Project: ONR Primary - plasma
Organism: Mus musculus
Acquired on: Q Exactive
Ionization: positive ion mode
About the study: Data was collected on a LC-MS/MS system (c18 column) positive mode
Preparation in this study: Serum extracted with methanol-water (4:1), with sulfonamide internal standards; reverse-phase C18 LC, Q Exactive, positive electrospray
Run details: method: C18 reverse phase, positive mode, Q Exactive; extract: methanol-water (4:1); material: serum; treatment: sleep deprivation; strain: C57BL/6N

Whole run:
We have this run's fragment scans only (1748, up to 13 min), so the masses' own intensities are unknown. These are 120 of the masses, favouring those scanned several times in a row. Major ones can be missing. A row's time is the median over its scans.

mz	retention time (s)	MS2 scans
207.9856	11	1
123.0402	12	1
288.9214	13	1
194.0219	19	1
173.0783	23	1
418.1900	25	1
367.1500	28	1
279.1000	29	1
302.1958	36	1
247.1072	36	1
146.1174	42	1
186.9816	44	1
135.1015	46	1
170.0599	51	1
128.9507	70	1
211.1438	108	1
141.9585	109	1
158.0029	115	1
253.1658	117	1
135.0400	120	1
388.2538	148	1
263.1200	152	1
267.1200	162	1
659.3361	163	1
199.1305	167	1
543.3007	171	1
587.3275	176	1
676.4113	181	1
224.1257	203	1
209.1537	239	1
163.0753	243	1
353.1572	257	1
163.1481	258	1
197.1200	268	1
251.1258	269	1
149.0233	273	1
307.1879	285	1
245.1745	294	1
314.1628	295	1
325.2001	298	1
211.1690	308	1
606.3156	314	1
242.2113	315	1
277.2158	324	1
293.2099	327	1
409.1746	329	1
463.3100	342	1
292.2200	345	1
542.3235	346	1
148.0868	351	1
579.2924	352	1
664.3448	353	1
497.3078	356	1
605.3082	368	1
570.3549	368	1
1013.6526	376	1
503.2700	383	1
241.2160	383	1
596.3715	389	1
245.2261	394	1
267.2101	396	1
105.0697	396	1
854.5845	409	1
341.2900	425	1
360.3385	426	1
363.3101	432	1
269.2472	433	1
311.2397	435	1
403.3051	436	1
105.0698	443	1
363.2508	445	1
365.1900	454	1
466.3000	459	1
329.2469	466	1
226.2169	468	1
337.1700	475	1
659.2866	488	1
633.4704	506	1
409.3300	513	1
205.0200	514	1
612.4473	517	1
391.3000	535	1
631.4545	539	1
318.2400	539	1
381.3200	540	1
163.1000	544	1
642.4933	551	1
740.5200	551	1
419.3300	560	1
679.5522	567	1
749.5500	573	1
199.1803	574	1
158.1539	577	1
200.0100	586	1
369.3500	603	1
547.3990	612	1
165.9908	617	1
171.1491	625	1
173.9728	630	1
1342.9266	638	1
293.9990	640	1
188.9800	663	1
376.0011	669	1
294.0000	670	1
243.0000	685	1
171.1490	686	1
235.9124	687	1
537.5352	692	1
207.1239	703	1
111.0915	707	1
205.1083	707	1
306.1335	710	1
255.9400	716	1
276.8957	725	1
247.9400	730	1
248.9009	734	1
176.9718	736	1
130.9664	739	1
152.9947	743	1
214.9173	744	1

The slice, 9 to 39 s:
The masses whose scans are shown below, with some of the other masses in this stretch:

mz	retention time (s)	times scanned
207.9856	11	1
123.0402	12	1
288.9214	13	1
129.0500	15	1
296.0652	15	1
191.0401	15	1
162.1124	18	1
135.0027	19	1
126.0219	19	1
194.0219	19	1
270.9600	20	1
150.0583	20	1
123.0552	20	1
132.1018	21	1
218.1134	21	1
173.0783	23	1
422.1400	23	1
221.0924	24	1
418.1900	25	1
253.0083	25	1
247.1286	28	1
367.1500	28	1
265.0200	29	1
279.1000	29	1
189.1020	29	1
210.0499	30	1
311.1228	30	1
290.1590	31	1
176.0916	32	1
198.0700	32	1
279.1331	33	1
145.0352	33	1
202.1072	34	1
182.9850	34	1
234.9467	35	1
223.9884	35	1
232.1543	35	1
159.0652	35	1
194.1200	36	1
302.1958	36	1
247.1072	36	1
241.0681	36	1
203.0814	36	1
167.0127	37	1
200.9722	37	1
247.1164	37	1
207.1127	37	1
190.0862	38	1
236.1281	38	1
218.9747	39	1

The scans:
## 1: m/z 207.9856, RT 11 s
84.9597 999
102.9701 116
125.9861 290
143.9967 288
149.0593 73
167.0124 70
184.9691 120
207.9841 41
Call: Reads as inorganic or metal-containing ion.

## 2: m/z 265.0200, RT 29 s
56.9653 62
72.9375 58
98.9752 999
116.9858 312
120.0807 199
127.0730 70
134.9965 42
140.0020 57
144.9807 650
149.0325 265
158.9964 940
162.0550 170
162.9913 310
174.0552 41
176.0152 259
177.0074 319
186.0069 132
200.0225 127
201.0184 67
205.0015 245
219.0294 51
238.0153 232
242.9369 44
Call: Probably not a sample metabolite as such: calcium adduct ion, CaC5H14O8Na+.

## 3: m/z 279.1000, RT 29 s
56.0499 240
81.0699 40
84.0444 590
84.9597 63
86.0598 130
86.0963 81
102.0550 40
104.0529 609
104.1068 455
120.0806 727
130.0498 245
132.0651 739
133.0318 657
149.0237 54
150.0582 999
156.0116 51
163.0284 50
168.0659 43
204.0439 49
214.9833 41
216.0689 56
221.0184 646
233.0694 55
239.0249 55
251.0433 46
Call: [M+H]+ of C10H18N2O5S; best candidate, uncertain: gamma-Glutamylmethionine, CSCCC(NC(=O)CCC(N)C(=O)O)C(=O)O.
Annotated peaks: 216.0689 C9H14NO3S+; 168.0659 C8H10NO3+; 150.0582 C5H12NO2S+; 149.0237 C8H5O3+; 133.0318 C5H9O2S+; 132.0651 C5H10NO3+; 130.0498 C5H8NO3+; 120.0806 C8H10N+; 104.1068 C5H14NO+; 104.0529 C4H10NS+; 102.0550 C4H8NO2+; 86.0963 C5H12N+; 86.0598 C4H8NO+; 84.0444 C4H6NO+; 81.0699 C6H9+; 56.0499 C3H6N+
Structure candidates for C10H18N2O5S [M+H]+, most likely first: 0.53 gamma-Glutamylmethionine, CSCCC(NC(=O)CCC(N)C(=O)O)C(=O)O; 0.47 not listed

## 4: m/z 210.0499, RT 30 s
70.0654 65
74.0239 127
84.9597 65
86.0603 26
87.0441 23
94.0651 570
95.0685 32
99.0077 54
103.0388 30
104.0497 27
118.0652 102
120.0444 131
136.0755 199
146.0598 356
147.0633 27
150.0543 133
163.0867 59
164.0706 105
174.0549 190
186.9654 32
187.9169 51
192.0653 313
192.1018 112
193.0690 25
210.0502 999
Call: By mass alone: 103.0388 C4H7O3+, 99.0077 C4H3O3+, 74.0239 C2H4NO2+. Formula: undetermined. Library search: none.

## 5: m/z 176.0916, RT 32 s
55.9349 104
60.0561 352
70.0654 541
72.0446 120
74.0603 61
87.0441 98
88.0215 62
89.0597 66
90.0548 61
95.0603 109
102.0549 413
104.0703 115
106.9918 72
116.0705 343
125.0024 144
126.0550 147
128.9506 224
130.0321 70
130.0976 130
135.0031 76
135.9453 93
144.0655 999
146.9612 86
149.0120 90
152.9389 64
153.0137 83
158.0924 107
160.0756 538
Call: Likely formula C7H13NO4 ([M+H]+, ion C7H14NO4+).
Annotated peaks: 144.0655 C6H10NO3+; 126.0550 C6H8NO2+; 116.0705 C5H10NO2+; 104.0703 C4H10NO2+; 102.0549 C4H8NO2+; 90.0548 C3H8NO2+; 89.0597 C4H9O2+; 87.0441 C4H7O2+; 74.0603 C3H8NO+; 72.0446 C3H6NO+; 70.0654 C4H8N+

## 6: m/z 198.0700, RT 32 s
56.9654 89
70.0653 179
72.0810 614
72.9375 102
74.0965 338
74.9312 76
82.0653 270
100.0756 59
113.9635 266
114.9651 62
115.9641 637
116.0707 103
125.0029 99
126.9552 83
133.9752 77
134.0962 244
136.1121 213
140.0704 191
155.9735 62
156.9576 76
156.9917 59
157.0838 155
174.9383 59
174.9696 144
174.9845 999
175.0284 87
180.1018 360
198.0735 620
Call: By mass alone: 82.0653 C5H8N+, 72.0810 C4H10N+, 70.0653 C4H8N+. Possible markers: 70.0653 (proline immonium). Formula: undetermined. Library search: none.

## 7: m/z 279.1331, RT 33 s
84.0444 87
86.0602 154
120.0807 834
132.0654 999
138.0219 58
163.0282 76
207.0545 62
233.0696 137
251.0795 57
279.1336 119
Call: Likely NC(Cc1ccccc1)C(=O)N1CC(O)CC1C(=O)O or a close isomer (C14H18N2O4, [M+H]+).
Annotated peaks: 279.1336 C14H19N2O4+ (precursor); 132.0654 C5H10NO3+; 120.0807 C8H10N+; 86.0602 C4H8NO+; 84.0444 C4H6NO+

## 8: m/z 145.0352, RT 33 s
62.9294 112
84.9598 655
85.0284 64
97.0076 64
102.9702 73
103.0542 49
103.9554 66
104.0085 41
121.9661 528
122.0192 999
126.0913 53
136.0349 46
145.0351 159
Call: By mass alone: 85.0284 C4H5O2+. Formula: undetermined. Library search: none.

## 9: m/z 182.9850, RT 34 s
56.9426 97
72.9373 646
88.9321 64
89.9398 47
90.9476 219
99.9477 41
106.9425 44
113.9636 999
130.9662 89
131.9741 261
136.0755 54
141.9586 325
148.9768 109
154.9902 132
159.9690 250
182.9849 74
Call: Reads as inorganic or metal-containing ion.

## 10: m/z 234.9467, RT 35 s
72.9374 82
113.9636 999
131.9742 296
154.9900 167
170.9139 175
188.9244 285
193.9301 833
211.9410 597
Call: Reads as inorganic or metal-containing ion.

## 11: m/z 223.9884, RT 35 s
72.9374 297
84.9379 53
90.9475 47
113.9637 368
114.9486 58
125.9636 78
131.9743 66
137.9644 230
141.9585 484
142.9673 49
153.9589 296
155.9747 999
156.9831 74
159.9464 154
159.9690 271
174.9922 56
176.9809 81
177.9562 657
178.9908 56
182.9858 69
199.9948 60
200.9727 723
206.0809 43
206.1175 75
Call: Reads as inorganic or metal-containing ion.

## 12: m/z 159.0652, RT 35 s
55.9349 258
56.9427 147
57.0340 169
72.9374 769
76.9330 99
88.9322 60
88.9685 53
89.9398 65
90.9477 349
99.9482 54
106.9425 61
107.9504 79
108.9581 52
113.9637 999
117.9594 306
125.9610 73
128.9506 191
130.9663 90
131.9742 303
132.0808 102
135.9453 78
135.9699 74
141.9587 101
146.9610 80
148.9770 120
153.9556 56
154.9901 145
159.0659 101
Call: Ion formula C7H11O4+; adduct and structure open. This ion alone may not settle the call. Some main peaks are unassigned, so the spectrum may be mixed.

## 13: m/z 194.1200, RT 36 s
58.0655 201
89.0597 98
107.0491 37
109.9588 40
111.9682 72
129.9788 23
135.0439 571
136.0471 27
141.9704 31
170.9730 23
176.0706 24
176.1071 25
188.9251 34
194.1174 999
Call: Likely formula C11H15NO2 ([M+H]+, ion C11H16NO2+).
Annotated peaks: 194.1174 C11H16NO2+ (precursor); 176.1071 C11H14NO+; 135.0439 C8H7O2+; 107.0491 C7H7O+; 58.0655 C3H8N+
Structure candidates for C11H15NO2 [M+H]+, most likely first: 0.20 Butyl 4-aminobenzoate, CCCCOC(=O)c1ccc(N)cc1; 0.04 pentyl pyridine-4-carboxylate, CCCCCOC(=O)c1ccncc1; 0.76 not listed

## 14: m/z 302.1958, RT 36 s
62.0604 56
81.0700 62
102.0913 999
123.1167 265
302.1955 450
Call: [M+H]+ of C15H27NO5; best candidate, uncertain: CC1(C)CC(OC(=O)CCC(=O)O)CC(C)(C)N1CCO.
Annotated peaks: 302.1955 C15H28NO5+ (precursor); 123.1167 C9H15+; 102.0913 C5H12NO+; 81.0700 C6H9+; 62.0604 C2H8NO+
Structure candidates for C15H27NO5 [M+H]+, most likely first: 0.66 CC1(C)CC(OC(=O)CCC(=O)O)CC(C)(C)N1CCO; 0.05 CC1(C)CC(O)CC(C)(C)N1CCOC(=O)CCC(=O)O; 0.04 CCON1C(C)(C)CC(OC(=O)CCC(=O)O)CC1(C)C; 0.03 CC(O)N1C(C)(C)CC(OC(=O)CCC(=O)O)CC1(C)C; 0.22 not listed

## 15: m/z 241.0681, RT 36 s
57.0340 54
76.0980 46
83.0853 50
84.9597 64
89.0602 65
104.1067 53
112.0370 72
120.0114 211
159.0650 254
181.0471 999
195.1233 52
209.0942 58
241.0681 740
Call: [M+Na]+ of C9H14O6; best candidate, uncertain: triacetin, CC(=O)OCC(COC(C)=O)OC(C)=O.
Annotated peaks: 241.0681 C9H14NaO6+ (precursor); 181.0471 C7H10NaO4+; 159.0650 C7H11O4+; 89.0602 C4H9O2+; 83.0853 C6H11+; 57.0340 C3H5O+
Structure candidates for C9H14O6 [M+Na]+, most likely first: 0.66 triacetin, CC(=O)OCC(COC(C)=O)OC(C)=O; 0.06 1,1-diacetyloxypropan-2-yl acetate, CC(=O)OC(C)C(OC(C)=O)OC(C)=O; 0.28 not listed

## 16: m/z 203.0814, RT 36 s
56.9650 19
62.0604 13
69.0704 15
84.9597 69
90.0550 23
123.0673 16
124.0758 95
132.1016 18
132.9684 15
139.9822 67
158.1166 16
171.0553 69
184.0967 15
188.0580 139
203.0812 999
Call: Ion formula probably C11H11N2O2+.

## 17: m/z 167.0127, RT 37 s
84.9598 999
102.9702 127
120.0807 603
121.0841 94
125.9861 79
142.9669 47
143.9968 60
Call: Probably not a sample metabolite as such: calcium adduct ion, CaC5H7N2O2+.

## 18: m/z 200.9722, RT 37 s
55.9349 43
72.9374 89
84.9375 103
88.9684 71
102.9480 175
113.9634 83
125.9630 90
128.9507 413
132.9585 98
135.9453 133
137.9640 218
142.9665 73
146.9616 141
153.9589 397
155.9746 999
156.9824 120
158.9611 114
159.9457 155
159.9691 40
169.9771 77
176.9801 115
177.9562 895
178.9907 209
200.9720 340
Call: Reads as inorganic or metal-containing ion.

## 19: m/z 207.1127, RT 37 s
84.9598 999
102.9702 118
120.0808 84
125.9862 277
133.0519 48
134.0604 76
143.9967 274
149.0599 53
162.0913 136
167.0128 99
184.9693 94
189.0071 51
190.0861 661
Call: Ion formula C11H15N2O2+; adduct and structure open. This ion alone may not settle the call. Some main peaks are unassigned, so the spectrum may be mixed.

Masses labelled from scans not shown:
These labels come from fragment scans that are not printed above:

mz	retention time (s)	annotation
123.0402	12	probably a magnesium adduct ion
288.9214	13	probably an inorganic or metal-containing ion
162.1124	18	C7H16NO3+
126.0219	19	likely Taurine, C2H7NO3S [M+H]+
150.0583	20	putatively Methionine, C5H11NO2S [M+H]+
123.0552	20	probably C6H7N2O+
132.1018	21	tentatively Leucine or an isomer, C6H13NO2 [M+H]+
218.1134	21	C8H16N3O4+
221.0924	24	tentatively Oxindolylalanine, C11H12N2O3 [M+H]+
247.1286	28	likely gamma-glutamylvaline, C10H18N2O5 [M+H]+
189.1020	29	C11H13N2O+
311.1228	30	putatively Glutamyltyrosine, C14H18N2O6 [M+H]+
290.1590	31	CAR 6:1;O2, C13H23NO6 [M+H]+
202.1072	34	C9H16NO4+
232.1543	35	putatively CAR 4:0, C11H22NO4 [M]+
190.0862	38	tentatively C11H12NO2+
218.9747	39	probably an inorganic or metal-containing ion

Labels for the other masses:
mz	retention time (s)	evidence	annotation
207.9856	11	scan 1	probably an inorganic or metal-containing ion
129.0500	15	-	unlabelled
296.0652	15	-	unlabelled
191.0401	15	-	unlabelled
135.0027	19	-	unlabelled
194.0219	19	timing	probably [M+2Na-H]+ of the molecule that gives 150.0583 (putatively Methionine)
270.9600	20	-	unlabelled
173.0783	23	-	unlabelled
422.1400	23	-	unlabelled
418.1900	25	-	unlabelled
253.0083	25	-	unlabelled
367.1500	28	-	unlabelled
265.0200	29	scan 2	probably a calcium adduct ion
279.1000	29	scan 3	tentatively gamma-Glutamylmethionine, C10H18N2O5S [M+H]+
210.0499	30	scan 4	unlabelled
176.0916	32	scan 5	probably C7H13NO4 [M+H]+
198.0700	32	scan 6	unlabelled
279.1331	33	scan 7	likely NC(Cc1ccccc1)C(=O)N1CC(O)CC1C(=O)O or an isomer, C14H18N2O4 [M+H]+
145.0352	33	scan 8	unlabelled
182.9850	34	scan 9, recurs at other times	probably an inorganic or metal-containing ion (perhaps background, or a peak's tail)
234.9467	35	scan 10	probably an inorganic or metal-containing ion
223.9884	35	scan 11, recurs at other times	probably an inorganic or metal-containing ion (perhaps background, or a peak's tail)
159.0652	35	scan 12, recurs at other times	probably C7H11O4+ (the spectrum may be mixed) (perhaps background, or a peak's tail)
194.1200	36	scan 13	probably C11H15NO2 [M+H]+
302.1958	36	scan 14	tentatively CC1(C)CC(OC(=O)CCC(=O)O)CC(C)(C)N1CCO, C15H27NO5 [M+H]+, usually a lab contaminant
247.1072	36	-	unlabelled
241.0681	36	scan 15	tentatively triacetin, C9H14O6 [M+Na]+
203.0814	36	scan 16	tentatively C11H11N2O2+
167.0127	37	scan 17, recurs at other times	probably a calcium adduct ion (perhaps background, or a peak's tail)
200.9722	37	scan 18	probably an inorganic or metal-containing ion
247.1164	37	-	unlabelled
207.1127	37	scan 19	probably C11H15N2O2+ (the spectrum may be mixed)
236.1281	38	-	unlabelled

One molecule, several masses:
- At 20 s, 2 masses probably come from one molecule, putatively Methionine (C5H11NO2S): 150.0583 [M+H]+ and 194.0219 [M+2Na-H]+.